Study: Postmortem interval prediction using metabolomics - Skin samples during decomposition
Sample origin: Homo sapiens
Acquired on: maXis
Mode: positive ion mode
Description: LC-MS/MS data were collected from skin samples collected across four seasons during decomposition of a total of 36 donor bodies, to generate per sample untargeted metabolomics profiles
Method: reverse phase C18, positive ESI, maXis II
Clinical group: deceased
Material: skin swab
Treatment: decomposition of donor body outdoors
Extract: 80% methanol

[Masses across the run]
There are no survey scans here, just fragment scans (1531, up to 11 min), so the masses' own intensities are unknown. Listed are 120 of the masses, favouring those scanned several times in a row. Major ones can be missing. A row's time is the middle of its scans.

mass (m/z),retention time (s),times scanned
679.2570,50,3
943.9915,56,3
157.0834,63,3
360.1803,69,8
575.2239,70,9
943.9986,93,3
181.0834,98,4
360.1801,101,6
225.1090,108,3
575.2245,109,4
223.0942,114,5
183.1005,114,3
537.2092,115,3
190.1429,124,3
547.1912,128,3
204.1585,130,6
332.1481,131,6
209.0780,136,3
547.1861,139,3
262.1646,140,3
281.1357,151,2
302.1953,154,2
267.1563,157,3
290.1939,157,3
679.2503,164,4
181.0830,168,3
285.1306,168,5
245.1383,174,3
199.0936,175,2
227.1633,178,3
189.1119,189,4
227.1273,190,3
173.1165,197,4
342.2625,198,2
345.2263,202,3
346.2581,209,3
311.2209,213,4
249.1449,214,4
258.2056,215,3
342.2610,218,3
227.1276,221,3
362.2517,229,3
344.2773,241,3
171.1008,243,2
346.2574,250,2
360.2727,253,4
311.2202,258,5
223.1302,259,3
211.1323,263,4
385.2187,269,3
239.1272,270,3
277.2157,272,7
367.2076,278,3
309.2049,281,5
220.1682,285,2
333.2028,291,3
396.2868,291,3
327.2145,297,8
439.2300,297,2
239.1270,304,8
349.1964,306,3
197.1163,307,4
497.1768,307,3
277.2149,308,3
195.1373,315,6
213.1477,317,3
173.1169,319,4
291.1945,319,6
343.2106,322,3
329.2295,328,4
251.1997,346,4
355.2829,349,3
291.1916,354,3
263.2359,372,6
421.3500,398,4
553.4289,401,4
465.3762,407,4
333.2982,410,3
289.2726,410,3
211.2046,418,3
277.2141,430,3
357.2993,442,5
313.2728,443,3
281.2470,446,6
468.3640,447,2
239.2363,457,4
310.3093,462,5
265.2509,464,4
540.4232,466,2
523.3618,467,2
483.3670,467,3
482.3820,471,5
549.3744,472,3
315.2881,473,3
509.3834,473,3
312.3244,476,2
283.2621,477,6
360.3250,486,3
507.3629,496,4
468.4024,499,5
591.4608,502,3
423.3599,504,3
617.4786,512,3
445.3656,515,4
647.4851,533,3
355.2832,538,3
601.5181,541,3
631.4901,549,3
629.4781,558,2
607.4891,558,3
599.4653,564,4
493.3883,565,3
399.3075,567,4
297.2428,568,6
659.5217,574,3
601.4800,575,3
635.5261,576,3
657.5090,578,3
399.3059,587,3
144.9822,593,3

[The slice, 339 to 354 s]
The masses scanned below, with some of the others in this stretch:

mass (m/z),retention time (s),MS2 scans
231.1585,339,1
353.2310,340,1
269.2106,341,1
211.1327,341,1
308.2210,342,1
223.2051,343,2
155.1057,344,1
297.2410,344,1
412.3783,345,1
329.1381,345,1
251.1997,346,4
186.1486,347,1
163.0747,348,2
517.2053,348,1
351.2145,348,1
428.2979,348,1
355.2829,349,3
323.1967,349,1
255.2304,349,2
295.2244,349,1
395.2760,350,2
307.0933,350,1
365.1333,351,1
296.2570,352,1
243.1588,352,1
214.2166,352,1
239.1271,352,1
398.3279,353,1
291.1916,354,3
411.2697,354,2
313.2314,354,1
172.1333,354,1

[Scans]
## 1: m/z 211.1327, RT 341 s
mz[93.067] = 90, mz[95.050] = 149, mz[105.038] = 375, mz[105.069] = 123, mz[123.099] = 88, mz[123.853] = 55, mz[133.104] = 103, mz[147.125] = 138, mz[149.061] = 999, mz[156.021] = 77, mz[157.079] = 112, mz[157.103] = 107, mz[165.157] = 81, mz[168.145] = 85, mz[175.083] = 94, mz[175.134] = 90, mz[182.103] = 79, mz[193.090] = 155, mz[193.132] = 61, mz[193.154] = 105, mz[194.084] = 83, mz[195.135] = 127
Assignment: Mass differences fit 3 H2O to 157.103. Small ions: 147.125 C5H15N4O+. No confident formula. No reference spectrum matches.

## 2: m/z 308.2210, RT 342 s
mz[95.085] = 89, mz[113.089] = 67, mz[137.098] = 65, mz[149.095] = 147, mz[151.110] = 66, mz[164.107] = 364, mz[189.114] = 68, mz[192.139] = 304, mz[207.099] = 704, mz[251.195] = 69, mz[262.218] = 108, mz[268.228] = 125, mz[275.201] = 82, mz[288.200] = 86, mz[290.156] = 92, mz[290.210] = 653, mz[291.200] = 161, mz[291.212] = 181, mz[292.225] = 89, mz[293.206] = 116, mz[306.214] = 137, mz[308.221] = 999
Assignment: Ion C18H30NO3+, likely [M+H]+ of C18H29NO3; structure open. Confidence 0.73.
Annotated peaks: 308.221 C18H30NO3+ (precursor); 290.210 C18H28NO2+ (H2O lost); 262.218 C17H28NO+ (CH2O2 lost); 192.139 C12H18NO+ (C6H12O2 lost); 164.107 C10H14NO+ (C8H16O2 lost); 151.110 C10H15O+ (C8H15NO2 lost); 149.095 C10H13O+ (C8H17NO2 lost); 137.098 C9H13O+ (C9H17NO2 lost); 95.085 C7H11+
Ranked candidates for C18H29NO3 [M+H]+: O=C(O)CC1(CN2CC3(CCCCC3)CC2=O)CCCCC1, p=29%; COc1ccc(C(O)C(C)NC(=O)CC(C)C(C)(C)C)cc1, p=4%; none of these, p=67%

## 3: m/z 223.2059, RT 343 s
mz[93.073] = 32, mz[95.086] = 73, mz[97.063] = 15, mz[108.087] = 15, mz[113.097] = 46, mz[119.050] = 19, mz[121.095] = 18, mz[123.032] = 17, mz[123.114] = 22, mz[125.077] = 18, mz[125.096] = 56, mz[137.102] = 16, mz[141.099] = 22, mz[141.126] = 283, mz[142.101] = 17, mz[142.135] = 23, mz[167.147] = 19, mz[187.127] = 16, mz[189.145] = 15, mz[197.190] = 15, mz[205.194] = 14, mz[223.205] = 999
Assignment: Ion C15H27O+, likely [M+H]+ of C15H26O; structure open. Confidence 0.84.
Annotated peaks: 223.205 C15H27O+ (precursor); 205.194 C15H25+ (H2O lost); 197.190 C13H25O+ (C2H2 lost); 141.126 C9H17O+ (C6H10 lost); 125.096 C8H13O+ (C7H14 lost); 113.097 C7H13O+ (C8H14 lost); 97.063 C6H9O+ (C9H18 lost); 95.086 C7H11+ (C8H16O lost)
Ranked candidates for C15H26O [M+H]+: Bisabolol, CC(C)=CCCC(C)(O)C1CC=C(C)CC1, p=9%; CC1(C)C=CCC2(C)CC(CO)C(C)(C)C12, p=5%; none of these, p=86%

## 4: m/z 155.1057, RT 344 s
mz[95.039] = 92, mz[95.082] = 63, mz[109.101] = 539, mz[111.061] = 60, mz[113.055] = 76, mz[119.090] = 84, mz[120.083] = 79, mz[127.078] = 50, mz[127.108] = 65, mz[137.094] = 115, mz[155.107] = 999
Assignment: Mass differences fit CH2O2 to 109.101. Candidate ion formulas, none certain: C9H15O2+ 0.44. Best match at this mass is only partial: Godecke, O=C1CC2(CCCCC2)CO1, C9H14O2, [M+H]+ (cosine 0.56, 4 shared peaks).

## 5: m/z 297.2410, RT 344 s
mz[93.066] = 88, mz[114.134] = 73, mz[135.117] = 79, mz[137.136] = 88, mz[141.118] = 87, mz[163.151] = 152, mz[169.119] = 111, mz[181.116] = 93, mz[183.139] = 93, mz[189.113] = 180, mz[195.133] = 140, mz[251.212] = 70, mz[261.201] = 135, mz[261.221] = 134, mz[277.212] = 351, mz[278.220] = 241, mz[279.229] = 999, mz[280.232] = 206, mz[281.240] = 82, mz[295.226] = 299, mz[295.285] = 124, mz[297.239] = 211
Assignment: Tentative composition C18H33O3+.

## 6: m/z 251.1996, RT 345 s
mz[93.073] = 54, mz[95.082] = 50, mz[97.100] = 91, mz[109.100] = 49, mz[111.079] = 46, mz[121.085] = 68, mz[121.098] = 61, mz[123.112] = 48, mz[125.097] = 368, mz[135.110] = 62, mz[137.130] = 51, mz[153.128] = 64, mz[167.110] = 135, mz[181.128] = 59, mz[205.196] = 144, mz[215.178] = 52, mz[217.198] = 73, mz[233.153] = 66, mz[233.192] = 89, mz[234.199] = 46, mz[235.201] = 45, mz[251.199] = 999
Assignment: Tentative composition C16H27O2+. Confidence 0.83.
Annotated peaks: 251.199 C16H27O2+ (precursor); 233.192 C16H25O+ (H2O lost); 215.178 C16H23+ (2 H2O lost); 205.196 C15H25+ (CH2O2 lost); 153.128 C10H17O+ (C6H10O lost); 125.097 C8H13O+ (C8H14O lost); 111.079 C7H11O+ (C9H16O lost); 109.100 C8H13+ (C8H14O2 lost); 97.100 C7H13+ (C9H14O2 lost)
Ranked candidates for C16H26O2 [M+H]+: 4-(2-cyclopentylethyl)-3-(cyclopentylmethyl)oxetan-2-one, O=C1OC(CCC2CCCC2)C1CC1CCCC1, p=19%; 4,8,12-trimethyltrideca-2,7,11-trienoic acid, CC(C)=CCCC(C)=CCCC(C)C=CC(=O)O, p=3%; none of these, p=78%

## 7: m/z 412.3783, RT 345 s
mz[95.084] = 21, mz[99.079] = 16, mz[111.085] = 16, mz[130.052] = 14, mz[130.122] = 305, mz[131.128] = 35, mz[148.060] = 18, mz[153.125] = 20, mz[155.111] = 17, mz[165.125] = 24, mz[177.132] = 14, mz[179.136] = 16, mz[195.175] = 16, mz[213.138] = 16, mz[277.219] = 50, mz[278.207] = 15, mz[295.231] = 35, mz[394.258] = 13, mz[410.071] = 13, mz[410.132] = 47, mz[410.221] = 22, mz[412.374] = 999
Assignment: Tentative composition C25H50NO3+. Confidence 0.57.
Annotated peaks: 412.374 C25H50NO3+ (precursor); 195.175 C13H23O+; 130.122 C7H16NO+; 95.084 C7H11+

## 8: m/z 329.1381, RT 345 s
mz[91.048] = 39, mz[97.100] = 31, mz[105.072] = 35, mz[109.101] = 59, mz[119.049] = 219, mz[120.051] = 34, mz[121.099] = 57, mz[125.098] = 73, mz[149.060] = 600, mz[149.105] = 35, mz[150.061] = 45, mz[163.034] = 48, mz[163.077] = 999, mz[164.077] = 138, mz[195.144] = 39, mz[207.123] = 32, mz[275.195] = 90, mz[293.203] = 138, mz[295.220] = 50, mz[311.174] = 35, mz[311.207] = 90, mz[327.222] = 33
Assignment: Tentative composition C19H21O5+. A better scan would help confirm this. Confidence 0.82.
Annotated peaks: 163.077 C10H11O2+ (C9H10O3 lost); 149.060 C9H9O2+ (C10H12O3 lost); 119.049 C8H7O+; 109.101 C8H13+

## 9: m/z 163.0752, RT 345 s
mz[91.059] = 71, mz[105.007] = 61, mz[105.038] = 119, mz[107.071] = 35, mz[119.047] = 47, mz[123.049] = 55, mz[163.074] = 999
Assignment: Ion C10H11O2+, likely [M+H]+ of C10H10O2; structure open.

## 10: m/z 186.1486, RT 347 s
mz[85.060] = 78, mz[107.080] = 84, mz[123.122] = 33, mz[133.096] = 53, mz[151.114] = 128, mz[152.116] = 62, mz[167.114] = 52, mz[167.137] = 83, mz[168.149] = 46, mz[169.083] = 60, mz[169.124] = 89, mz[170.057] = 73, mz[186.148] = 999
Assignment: The ion is C10H20NO2+.

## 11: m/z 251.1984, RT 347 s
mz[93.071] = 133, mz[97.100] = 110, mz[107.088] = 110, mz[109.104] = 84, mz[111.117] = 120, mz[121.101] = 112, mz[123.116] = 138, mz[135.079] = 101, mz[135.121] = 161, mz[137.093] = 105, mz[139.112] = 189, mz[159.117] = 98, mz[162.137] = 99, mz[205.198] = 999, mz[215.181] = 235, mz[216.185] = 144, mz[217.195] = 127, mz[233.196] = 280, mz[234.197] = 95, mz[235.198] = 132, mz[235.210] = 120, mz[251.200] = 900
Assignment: The ion is C16H27O2+. A better scan would help confirm this.

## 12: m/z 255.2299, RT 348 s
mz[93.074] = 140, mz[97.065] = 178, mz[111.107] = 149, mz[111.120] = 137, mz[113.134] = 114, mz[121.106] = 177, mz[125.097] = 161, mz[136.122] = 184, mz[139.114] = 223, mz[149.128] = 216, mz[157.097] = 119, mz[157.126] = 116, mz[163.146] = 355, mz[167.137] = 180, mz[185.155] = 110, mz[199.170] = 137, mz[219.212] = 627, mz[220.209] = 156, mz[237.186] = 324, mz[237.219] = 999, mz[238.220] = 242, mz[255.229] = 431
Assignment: Tentative composition C16H31O2+.

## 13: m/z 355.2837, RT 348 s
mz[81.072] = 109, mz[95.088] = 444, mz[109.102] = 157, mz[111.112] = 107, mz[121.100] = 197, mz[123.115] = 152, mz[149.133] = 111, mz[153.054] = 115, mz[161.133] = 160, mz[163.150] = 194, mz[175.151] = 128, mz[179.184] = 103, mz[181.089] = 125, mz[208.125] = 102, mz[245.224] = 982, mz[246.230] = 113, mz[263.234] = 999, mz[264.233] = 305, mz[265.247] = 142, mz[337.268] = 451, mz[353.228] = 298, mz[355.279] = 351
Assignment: The ion is C21H39O4+. A better scan would help confirm this. Some main peaks are unassigned, so the spectrum may be mixed.

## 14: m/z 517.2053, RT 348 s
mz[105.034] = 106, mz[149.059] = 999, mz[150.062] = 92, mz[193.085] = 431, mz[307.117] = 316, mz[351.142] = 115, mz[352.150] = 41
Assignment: Tentative composition C27H33O10+. Confidence 0.87. Class: Benzene and substituted derivatives. A better scan would help confirm this.
Annotated peaks: 307.117 C16H19O6+; 193.085 C11H13O3+; 149.059 C9H9O2+; 105.034 C7H5O+
Ranked candidates for C27H32O10 [M+H]+: O=C(CCCC(=O)OCCOCCOC(=O)c1ccccc1)OCCOCCOC(=O)c1ccccc1 (in silico), p=12%; CC(C)(C(=O)OCCOCCOC(=O)c1ccccc1)C(=O)OCCOCCOC(=O)c1ccccc1 (in silico), p=3%; none of these, p=85%

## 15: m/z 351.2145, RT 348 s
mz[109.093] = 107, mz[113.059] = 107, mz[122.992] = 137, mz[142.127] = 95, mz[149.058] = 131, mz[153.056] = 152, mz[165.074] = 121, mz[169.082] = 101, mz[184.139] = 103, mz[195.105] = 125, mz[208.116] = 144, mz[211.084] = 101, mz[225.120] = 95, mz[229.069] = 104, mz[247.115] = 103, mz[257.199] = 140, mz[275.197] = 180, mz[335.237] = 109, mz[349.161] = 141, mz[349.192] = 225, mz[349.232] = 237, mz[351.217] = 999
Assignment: Tentative composition C20H31O5+. A better scan would help confirm this.

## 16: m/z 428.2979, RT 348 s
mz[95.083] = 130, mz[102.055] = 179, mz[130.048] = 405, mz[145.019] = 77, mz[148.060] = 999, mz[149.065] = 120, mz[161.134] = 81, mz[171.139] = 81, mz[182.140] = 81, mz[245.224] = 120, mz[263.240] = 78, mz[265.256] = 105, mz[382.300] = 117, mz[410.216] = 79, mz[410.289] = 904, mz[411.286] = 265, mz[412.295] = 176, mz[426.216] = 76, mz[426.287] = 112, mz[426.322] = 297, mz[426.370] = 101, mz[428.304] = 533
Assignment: The ion is C23H42NO6+. Confidence 0.93.
Annotated peaks: 428.304 C23H42NO6+ (precursor); 410.289 C23H40NO5+ (H2O lost); 263.240 C18H31O+ (C5H11NO5 lost); 245.224 C18H29+ (C5H13NO6 lost); 171.139 C10H19O2+; 161.134 C12H17+; 148.060 C5H10NO4+; 102.055 C4H8NO2+

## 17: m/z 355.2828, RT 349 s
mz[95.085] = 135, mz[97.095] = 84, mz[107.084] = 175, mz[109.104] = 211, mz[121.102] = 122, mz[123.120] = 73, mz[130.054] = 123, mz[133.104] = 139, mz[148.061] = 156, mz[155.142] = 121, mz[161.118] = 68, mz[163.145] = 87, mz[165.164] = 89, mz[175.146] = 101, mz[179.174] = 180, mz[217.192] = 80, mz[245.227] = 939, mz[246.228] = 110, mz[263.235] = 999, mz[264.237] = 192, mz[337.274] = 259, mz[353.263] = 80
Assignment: Probably MG 18:2, C21H38O4, as [M+H]+. Confidence 0.90.
Annotated peaks: 337.274 C21H37O3+ (H2O lost); 263.235 C18H31O+ (C3H8O3 lost); 245.227 C18H29+; 165.164 C12H21+ (C9H18O4 lost); 161.118 C8H17O3+ (C13H22O lost); 155.142 C10H19O+; 121.102 C9H13+; 95.085 C7H11+

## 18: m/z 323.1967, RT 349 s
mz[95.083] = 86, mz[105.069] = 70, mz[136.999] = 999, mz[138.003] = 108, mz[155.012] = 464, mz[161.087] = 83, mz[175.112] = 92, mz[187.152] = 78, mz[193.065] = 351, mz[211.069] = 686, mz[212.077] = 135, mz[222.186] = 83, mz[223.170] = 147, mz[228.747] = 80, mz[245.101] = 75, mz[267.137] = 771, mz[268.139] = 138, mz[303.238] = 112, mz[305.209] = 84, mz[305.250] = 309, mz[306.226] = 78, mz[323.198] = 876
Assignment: Tentative composition C15H32O5P+. A better scan would help confirm this.

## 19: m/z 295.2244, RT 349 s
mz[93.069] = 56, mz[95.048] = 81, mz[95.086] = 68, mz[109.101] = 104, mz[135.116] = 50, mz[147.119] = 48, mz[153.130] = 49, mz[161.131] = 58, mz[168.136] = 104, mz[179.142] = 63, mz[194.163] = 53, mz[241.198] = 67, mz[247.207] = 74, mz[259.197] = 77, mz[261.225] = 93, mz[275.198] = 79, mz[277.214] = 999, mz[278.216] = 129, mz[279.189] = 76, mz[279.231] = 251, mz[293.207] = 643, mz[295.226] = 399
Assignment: Tentative composition C18H31O3+.

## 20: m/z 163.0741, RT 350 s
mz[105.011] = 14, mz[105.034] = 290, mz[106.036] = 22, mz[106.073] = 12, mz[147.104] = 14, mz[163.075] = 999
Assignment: Ion C10H11O2+, likely [M+H]+ of C10H10O2; structure open. A better scan would help confirm this. Confidence 0.76.
Annotated peaks: 163.075 C10H11O2+ (precursor); 105.034 C7H5O+ (C3H6O lost)
Ranked candidates for C10H10O2 [M+H]+: Allyl benzoate, C=CCOC(=O)c1ccccc1, p=31%; Benzoylacetone, CC(=O)CC(=O)c1ccccc1, p=8%; 1-(7-methoxycyclohepta-1,3,4,6-tetraen-1-yl)ethanone, COC1=CC=C=CC=C1C(C)=O, p=6%; none of these, p=55%

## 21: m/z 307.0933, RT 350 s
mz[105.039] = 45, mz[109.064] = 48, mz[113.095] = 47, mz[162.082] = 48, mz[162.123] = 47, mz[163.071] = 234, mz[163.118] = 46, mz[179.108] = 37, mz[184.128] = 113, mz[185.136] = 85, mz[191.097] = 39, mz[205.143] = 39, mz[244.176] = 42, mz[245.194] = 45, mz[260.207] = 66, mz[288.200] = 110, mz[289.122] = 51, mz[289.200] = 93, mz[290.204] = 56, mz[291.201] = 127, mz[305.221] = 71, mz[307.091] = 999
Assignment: Tentative composition C17H16NaO4+. A better scan would help confirm this.

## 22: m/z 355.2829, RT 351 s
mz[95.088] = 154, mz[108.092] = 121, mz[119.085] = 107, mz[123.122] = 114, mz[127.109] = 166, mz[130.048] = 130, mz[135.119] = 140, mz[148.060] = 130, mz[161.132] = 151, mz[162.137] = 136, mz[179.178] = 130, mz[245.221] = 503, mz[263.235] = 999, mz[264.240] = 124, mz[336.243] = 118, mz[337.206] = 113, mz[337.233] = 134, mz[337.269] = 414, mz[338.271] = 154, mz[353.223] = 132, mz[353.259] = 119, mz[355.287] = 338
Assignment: Probably MG 18:2, C21H38O4, as [M+H]+.

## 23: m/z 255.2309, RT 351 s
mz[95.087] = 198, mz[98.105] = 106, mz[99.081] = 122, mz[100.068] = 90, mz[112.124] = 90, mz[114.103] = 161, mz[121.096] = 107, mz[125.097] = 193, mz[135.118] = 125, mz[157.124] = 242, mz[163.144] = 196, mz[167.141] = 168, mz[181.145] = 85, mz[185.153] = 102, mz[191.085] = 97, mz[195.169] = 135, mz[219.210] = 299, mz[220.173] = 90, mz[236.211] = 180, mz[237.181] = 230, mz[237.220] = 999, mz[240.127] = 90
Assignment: The ion is C16H31O2+. Confidence 0.99.
Annotated peaks: 237.220 C16H29O+ (H2O lost); 219.210 C16H27+ (2 H2O lost); 185.153 C11H21O2+ (C5H10 lost); 157.124 C9H17O2+ (C7H14 lost); 135.118 C10H15+; 125.097 C8H13O+ (C8H18O lost); 99.081 C6H11O+ (C10H20O lost); 95.087 C7H11+ (C9H20O2 lost)

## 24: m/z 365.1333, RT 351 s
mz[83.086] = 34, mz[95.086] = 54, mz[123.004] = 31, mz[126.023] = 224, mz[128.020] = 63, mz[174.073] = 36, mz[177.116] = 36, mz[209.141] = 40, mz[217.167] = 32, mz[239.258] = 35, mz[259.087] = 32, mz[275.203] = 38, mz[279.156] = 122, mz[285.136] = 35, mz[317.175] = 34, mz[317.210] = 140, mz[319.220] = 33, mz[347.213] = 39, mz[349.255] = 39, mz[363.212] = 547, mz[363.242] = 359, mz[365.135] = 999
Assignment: The ion is C20H22NaO5+. Another ion of the same compound would help confirm this.

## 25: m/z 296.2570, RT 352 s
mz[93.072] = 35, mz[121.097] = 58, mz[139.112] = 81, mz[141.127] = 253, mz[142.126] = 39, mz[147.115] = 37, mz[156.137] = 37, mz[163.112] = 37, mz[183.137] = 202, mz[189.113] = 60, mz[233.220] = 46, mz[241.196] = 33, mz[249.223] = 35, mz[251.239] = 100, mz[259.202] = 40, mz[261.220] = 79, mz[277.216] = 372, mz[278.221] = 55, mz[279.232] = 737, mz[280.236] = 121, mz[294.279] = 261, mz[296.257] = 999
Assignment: Tentative composition C18H34NO2+. Confidence 0.80.
Annotated peaks: 296.257 C18H34NO2+ (precursor); 279.232 C18H31O2+ (NH3 lost); 261.220 C18H29O+ (H2O + NH3 lost); 251.239 C17H31O+ (CH3NO lost); 249.223 C17H29O+ (CH5NO lost); 183.137 C11H19O2+ (C7H15N lost); 156.137 C9H18NO+ (C9H16O lost); 147.115 C11H15+; 141.127 C9H17O+ (C9H17NO lost); 139.112 C9H15O+ (C9H19NO lost); 93.072 C7H9+

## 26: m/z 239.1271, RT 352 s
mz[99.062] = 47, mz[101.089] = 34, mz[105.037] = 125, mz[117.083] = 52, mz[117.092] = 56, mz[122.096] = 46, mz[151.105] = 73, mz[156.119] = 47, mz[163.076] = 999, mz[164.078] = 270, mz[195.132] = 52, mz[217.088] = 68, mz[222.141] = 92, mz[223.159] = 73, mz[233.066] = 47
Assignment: Ion C13H19O4+, likely [M+H]+ of C13H18O4; structure open. Confidence 0.93. Class: Benzene and substituted derivatives. A better scan would help confirm this.
Annotated peaks: 163.076 C10H11O2+ (C3H8O2 lost); 117.092 C6H13O2+ (C7H6O2 lost)
Ranked candidates for C13H18O4 [M+H]+: 1-(2-hydroxypropoxy)propan-2-yl benzoate, CC(O)COCC(C)OC(=O)c1ccccc1, p=17%; 1-(1-hydroxypropan-2-yloxy)propan-2-yl benzoate, CC(CO)OCC(C)OC(=O)c1ccccc1, p=8%; 2-(2-hydroxypropoxy)propyl benzoate, CC(O)COC(C)COC(=O)c1ccccc1, p=8%; 3-(3-hydroxypropoxy)propyl benzoate, O=C(OCCCOCCCO)c1ccccc1, p=5%; 2-(1-hydroxypropan-2-yloxy)propyl benzoate, CC(CO)OC(C)COC(=O)c1ccccc1, p=4%; none of these, p=58%

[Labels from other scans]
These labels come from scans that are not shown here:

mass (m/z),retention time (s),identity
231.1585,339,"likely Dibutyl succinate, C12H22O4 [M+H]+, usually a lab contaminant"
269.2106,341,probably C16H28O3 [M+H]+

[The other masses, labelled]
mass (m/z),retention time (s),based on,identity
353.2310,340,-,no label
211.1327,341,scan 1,no label
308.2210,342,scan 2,probably C18H29NO3 [M+H]+
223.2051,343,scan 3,probably C15H26O [M+H]+
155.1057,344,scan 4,no label
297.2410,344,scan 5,tentatively C18H33O3+
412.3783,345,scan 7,tentatively C25H50NO3+
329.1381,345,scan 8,tentatively C19H21O5+
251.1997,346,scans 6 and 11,tentatively C16H27O2+
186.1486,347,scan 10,probably C10H20NO2+
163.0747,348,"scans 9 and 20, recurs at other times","probably C10H10O2 [M+H]+ (perhaps background, or a peak's tail)"
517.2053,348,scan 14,tentatively C27H33O10+
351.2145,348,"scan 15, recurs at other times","tentatively C20H31O5+ (perhaps background, or a peak's tail)"
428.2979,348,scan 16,C23H42NO6+
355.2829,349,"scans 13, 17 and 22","likely MG 18:2, C21H38O4 [M+H]+"
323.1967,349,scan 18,tentatively C15H32O5P+
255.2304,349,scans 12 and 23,tentatively C16H31O2+
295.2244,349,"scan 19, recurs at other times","tentatively C18H31O3+ (perhaps background, or a peak's tail)"
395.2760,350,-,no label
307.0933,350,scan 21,tentatively C17H16NaO4+
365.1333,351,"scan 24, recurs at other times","probably C20H22NaO5+ (perhaps background, or a peak's tail)"
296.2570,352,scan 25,tentatively C18H34NO2+
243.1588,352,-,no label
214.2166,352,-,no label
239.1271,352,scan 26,probably C13H18O4 [M+H]+
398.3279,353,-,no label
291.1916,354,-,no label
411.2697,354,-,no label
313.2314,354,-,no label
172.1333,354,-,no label